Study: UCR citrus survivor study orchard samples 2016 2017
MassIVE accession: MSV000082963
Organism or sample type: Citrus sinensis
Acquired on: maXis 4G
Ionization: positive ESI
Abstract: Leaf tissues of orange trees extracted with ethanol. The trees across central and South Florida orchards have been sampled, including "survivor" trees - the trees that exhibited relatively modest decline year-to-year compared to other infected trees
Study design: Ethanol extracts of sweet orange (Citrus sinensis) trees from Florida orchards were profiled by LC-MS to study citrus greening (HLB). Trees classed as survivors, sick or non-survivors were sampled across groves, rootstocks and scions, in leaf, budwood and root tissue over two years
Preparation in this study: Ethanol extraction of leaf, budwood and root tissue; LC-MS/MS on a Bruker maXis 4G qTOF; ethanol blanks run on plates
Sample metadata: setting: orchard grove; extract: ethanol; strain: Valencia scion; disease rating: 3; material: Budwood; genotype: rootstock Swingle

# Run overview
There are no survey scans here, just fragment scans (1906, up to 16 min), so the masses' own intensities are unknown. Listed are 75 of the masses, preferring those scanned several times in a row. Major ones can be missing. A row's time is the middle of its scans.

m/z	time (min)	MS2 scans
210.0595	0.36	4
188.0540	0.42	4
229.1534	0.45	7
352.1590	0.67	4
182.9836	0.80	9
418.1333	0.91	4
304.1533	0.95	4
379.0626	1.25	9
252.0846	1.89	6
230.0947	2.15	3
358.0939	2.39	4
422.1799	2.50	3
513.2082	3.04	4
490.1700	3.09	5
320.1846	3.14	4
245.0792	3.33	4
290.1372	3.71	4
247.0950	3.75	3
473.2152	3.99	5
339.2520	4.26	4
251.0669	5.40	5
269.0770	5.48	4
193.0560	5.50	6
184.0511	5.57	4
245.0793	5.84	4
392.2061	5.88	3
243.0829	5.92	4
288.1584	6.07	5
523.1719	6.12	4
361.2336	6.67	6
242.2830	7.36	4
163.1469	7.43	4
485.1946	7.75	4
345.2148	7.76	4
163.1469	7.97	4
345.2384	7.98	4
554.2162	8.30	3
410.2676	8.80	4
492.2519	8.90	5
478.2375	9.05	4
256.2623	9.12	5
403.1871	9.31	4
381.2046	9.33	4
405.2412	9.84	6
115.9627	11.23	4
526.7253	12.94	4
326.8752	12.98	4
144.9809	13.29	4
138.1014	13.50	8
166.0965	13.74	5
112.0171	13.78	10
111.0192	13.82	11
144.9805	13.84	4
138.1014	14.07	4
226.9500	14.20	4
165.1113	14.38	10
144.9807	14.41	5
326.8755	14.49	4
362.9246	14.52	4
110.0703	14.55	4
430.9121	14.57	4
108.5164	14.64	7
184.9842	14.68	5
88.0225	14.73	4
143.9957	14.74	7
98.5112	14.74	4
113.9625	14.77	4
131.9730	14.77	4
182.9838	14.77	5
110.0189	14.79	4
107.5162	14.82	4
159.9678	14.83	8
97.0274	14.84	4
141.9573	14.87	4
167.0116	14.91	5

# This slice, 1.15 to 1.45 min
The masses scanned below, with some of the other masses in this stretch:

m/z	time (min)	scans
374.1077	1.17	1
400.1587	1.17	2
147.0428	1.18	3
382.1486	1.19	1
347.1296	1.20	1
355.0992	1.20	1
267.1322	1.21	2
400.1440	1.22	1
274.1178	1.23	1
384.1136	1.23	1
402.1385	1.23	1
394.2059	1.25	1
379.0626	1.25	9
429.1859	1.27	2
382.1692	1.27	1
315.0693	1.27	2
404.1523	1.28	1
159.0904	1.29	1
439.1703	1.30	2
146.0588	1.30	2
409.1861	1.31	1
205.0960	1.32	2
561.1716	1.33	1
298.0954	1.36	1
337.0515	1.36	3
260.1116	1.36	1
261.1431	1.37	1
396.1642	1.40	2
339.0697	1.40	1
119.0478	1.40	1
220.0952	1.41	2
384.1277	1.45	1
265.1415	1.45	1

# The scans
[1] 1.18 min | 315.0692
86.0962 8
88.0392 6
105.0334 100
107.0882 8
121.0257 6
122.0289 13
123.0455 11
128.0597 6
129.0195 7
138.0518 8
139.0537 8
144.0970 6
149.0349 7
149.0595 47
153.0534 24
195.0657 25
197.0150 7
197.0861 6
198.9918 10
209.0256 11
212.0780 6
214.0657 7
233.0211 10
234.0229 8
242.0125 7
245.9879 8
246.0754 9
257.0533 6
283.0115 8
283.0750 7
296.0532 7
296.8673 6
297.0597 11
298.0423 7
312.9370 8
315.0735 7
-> Tentative composition C14H11N4O5+. This scan alone may not settle the call. (p = 0.74).
Fragment ions:
105.0334 C7H5O+
139.0537 C11H7+
149.0349 C7H5N2O2+
195.0657 C11H7N4+
257.0533 C13H9N2O4+
297.0597 C14H9N4O4+
298.0423 C14H8N3O5+
315.0735 C14H11N4O5+ (precursor)

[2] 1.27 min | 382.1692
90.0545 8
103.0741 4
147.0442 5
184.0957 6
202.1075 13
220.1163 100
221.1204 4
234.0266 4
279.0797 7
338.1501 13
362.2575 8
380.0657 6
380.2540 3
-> Tentatively CC(C)(COC1OC(CO)C(O)C(O)C1O)C(O)C(=O)NCCC(=O)O or a related isomer (C15H27NO10, [M+H]+). (p = 0.52). Likely class: Fatty Acyls. This scan alone may not settle the call.
Fragment ions:
90.0545 C3H8NO2+
147.0442 C9H7O2+
184.0957 C9H14NO3+
202.1075 C9H16NO4+
220.1163 C9H18NO5+
Candidates for C15H27NO10 [M+H]+, with the chance of each:
CC(C)(COC1OC(CO)C(O)C(O)C1O)C(O)C(=O)NCCC(=O)O, p=0.21
something else, p=0.79

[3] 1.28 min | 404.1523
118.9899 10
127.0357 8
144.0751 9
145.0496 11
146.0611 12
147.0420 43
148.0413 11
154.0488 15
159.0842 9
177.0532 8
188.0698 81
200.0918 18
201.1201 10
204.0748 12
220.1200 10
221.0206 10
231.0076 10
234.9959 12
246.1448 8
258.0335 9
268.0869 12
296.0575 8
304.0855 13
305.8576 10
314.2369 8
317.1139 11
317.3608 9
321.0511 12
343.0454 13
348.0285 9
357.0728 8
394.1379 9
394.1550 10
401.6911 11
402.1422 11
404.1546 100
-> Appears at about the same time as scan 2, and together they fit one molecule, C15H27NO10, as [M+H]+ there and [M+Na]+ here. From this scan alone: Tentatively Zeatin-o-glucoside, CC(=CCNc1ncnc2nc[nH]c12)COC1OC(CO)C(O)C(O)C1O or a related isomer (C16H23N5O6, [M+Na]+). This ion alone may not settle the call. (p = 0.57).
Fragment ions:
127.0357 C4H8NaO3+
144.0751 C5H10N3O2+
147.0420 C9H7O2+
154.0488 C7H8NO3+
177.0532 C10H9O3+
188.0698 C11H10NO2+
204.0748 C10H10N3O2+
268.0869 C9H15N3NaO5+
296.0575 C8H11N5NaO6+
304.0855 C12H15N3NaO5+
404.1546 C16H23N5NaO6+ (precursor)

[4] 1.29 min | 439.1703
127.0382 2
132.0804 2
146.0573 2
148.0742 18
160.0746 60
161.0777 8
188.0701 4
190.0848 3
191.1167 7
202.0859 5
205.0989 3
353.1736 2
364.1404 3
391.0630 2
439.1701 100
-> Ion C20H27N2O9+, likely [M+H]+ of C20H26N2O9; structure open. (p = 0.97).
Fragment ions:
127.0382 C6H7O3+
148.0742 C9H10NO+
160.0746 C10H10NO+
188.0701 C11H10NO2+
190.0848 C11H12NO2+
191.1167 C11H15N2O+
202.0859 C12H12NO2+
205.0989 C16H13+
439.1701 C20H27N2O9+ (precursor)
Candidates for C20H26N2O9 [M+H]+, with the chance of each:
CNCCc1c[nH]c2ccc(OC3OC(COC(=O)CC(=O)O)C(O)C(O)C3O)cc12 (in silico), p=0.18
something else, p=0.82

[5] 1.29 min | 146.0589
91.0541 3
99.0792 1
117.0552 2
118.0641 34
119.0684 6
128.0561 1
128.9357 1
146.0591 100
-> The ion is C9H8NO+. (p = 0.93). Likely class: Indoles and derivatives. This scan alone may not settle the call.
Fragment ions:
91.0541 C7H7+
118.0641 C8H8N+
146.0591 C9H8NO+ (precursor)

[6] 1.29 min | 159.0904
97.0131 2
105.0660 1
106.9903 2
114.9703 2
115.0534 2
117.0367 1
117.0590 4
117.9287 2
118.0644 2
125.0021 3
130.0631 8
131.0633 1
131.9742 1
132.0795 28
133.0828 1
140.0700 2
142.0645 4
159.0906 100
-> Ion C10H11N2+, likely [M+H]+ of C10H10N2; structure open. This scan alone may not settle the call. (p = 0.84).
Fragment ions:
115.0534 C9H7+
130.0631 C9H8N+
132.0795 C9H10N+
142.0645 C10H8N+
159.0906 C10H11N2+ (precursor)
Candidates for C10H10N2 [M+H]+, with the chance of each:
1,2,3,4-tetrahydropyrrolo[2,3-b]indole, c1ccc2c3c([nH]c2c1)NCC3, p=0.32
3-(aziridin-2-yl)-1H-indole, c1ccc2c(C3CN3)c[nH]c2c1, p=0.08
2-(1H-indol-3-yl)ethanimine, N=CCc1c[nH]c2ccccc12, p=0.05
something else, p=0.55

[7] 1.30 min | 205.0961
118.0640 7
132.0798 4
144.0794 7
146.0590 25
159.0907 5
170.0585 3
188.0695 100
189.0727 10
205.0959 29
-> Tryptophan, C11H12N2O2, [M+H]+, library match (level 2). SMILES OC(=O)C(N)Cc1c[nH]c2ccccc12 Alternative with the same formula: O=C(O)CNCc1c[nH]c2ccccc12.
Fragment ions:
118.0640 C8H8N+
132.0798 C9H10N+
144.0794 C10H10N+
146.0590 C9H8NO+
159.0907 C10H11N2+
170.0585 C11H8NO+
188.0695 C11H10NO2+
205.0959 C11H13N2O2+ (precursor)

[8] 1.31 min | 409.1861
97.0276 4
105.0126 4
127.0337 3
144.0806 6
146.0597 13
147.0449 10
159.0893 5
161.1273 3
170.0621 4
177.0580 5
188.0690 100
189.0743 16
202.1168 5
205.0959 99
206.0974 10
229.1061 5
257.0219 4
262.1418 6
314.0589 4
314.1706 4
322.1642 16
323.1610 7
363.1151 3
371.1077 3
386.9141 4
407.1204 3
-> Appears at about the same time as scan 7, and the two masses fit one molecule, C11H12N2O2, as [M+H]+ there and [2M+H]+ here. That would make the ion C22H25N4O4+.
Fragment ions:
144.0806 C10H10N+
146.0597 C9H8NO+
159.0893 C10H11N2+
188.0690 C11H10NO2+
202.1168 C8H16N3O3+
205.0959 C11H13N2O2+
229.1061 C12H13N4O+
262.1418 C15H20NO3+

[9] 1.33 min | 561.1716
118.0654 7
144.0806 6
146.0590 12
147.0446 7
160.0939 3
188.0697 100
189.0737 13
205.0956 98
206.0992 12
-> By mass alone: 144.0806 C10H10N+, 118.0654 C8H8N+. Ranked ion formulas (unconfirmed): C26H29N2O12+, score 0.11. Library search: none.

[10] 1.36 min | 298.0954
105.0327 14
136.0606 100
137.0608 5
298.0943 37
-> [M+H]+ of C11H15N5O3S, probably 5'-methylthioadenosine, CSCC1OC(n2cnc3c(N)ncnc32)C(O)C1O. (p = 0.77).
Fragment ions:
105.0327 C7H5O+
136.0606 C5H6N5+ protonated adenine
298.0943 C11H16N5O3S+ (precursor)
Candidates for C11H15N5O3S [M+H]+, with the chance of each:
5'-methylthioadenosine, CSCC1OC(n2cnc3c(N)ncnc32)C(O)C1O, p=0.77
something else, p=0.23

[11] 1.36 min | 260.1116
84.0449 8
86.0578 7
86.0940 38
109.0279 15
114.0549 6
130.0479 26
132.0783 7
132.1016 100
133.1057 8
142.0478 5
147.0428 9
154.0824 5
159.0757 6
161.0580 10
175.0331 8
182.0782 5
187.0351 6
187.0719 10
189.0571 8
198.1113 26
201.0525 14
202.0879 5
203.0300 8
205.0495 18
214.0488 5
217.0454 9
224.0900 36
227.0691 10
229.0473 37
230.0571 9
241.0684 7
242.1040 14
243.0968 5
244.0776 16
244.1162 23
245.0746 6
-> Precursor loses 2 H2O to 224.0900. By mass alone: 114.0549 C5H8NO2+, 84.0449 C4H6NO+. Formula: undetermined. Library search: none.

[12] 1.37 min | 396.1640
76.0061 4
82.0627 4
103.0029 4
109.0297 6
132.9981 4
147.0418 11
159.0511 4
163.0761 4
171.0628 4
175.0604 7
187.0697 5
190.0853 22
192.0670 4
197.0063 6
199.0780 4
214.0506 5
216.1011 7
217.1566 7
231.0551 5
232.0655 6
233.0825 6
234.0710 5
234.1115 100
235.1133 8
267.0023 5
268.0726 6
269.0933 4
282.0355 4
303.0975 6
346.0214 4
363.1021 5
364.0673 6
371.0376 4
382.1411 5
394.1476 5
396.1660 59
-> Tentative composition C19H26NO8+. This scan alone may not settle the call. (p = 0.79).
Fragment ions:
147.0418 C9H7O2+
190.0853 C11H12NO2+
197.0063 C8H5O6+
199.0780 C6H15O7+
216.1011 C13H14NO2+
217.1566 C15H21O+
234.1115 C13H16NO3+
396.1660 C19H26NO8+ (precursor)

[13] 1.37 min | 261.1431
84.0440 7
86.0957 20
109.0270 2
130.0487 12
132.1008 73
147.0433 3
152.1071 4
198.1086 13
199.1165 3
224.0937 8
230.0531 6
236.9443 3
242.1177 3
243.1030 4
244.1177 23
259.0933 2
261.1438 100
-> Formula C11H20N2O5, ion [M+H]+. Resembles gamma-Glutamylleucine (C(=O)(O)C(CC(C)C)NC(=O)CCC(N)C(=O)O) but not peak for peak; possibly an isomer.
Fragment ions:
84.0440 C4H6NO+
86.0957 C5H12N+
130.0487 C5H8NO3+
132.1008 C6H14NO2+
152.1071 C9H14NO+
244.1177 C11H18NO5+
261.1438 C11H21N2O5+ (precursor)

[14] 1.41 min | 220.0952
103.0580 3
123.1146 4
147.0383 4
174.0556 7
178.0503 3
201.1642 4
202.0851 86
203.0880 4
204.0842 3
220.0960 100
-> The ion is C12H14NO3+. (p = 1.00).
Fragment ions:
202.0851 C12H12NO2+
220.0960 C12H14NO3+ (precursor)

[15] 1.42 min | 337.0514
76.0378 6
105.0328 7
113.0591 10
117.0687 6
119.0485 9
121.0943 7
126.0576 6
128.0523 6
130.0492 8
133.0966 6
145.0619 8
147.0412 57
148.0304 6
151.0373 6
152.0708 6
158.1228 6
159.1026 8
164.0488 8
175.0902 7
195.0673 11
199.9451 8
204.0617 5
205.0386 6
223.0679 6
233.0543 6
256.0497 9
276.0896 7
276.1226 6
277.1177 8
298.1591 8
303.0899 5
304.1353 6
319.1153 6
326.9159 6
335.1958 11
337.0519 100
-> Tentative composition C13H14NaO9+. This ion alone may not settle the call.

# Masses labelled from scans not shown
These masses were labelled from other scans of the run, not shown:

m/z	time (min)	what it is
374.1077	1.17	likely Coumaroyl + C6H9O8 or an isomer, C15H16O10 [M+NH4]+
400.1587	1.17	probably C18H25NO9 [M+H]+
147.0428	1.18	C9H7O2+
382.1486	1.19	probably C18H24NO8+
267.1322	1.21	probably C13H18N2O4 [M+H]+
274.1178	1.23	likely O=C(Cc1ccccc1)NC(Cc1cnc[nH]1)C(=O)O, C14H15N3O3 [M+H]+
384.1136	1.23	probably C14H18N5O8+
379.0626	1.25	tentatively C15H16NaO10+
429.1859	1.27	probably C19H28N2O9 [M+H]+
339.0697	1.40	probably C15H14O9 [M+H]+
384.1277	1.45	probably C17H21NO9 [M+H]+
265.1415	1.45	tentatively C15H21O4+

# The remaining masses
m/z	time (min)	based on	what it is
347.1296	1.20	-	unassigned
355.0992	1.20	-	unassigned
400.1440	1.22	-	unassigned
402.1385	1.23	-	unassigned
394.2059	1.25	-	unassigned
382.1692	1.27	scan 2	tentatively CC(C)(COC1OC(CO)C(O)C(O)C1O)C(O)C(=O)NCCC(=O)O or an isomer, C15H27NO10 [M+H]+
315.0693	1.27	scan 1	tentatively C14H11N4O5+
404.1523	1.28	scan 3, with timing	tentatively Zeatin-o-glucoside or an isomer, C16H23N5O6 [M+Na]+, though it may just be [M+Na]+ of the molecule that gives 382.1692 (C15H27NO10)
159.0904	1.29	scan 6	probably C10H10N2 [M+H]+
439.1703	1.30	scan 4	probably C20H26N2O9 [M+H]+
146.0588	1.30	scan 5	probably C9H8NO+
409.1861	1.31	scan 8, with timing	probably [2M+H]+ of the molecule that gives 205.0960 (putatively Tryptophan or an isomer)
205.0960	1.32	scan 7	putatively Tryptophan or an isomer, C11H12N2O2 [M+H]+
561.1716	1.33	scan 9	unassigned
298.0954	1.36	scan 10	likely 5'-methylthioadenosine, C11H15N5O3S [M+H]+
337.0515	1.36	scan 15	tentatively C13H14NaO9+
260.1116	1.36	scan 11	unassigned
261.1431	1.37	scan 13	tentatively gamma-Glutamylleucine or an isomer, C11H20N2O5 [M+H]+
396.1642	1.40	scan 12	tentatively C19H26NO8+
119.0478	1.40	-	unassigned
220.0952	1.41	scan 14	C12H14NO3+

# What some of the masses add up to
- At 1.32 min, 2 masses probably come from one molecule, putatively Tryptophan or an isomer (C11H12N2O2): 205.0960 [M+H]+ and 409.1861 [2M+H]+.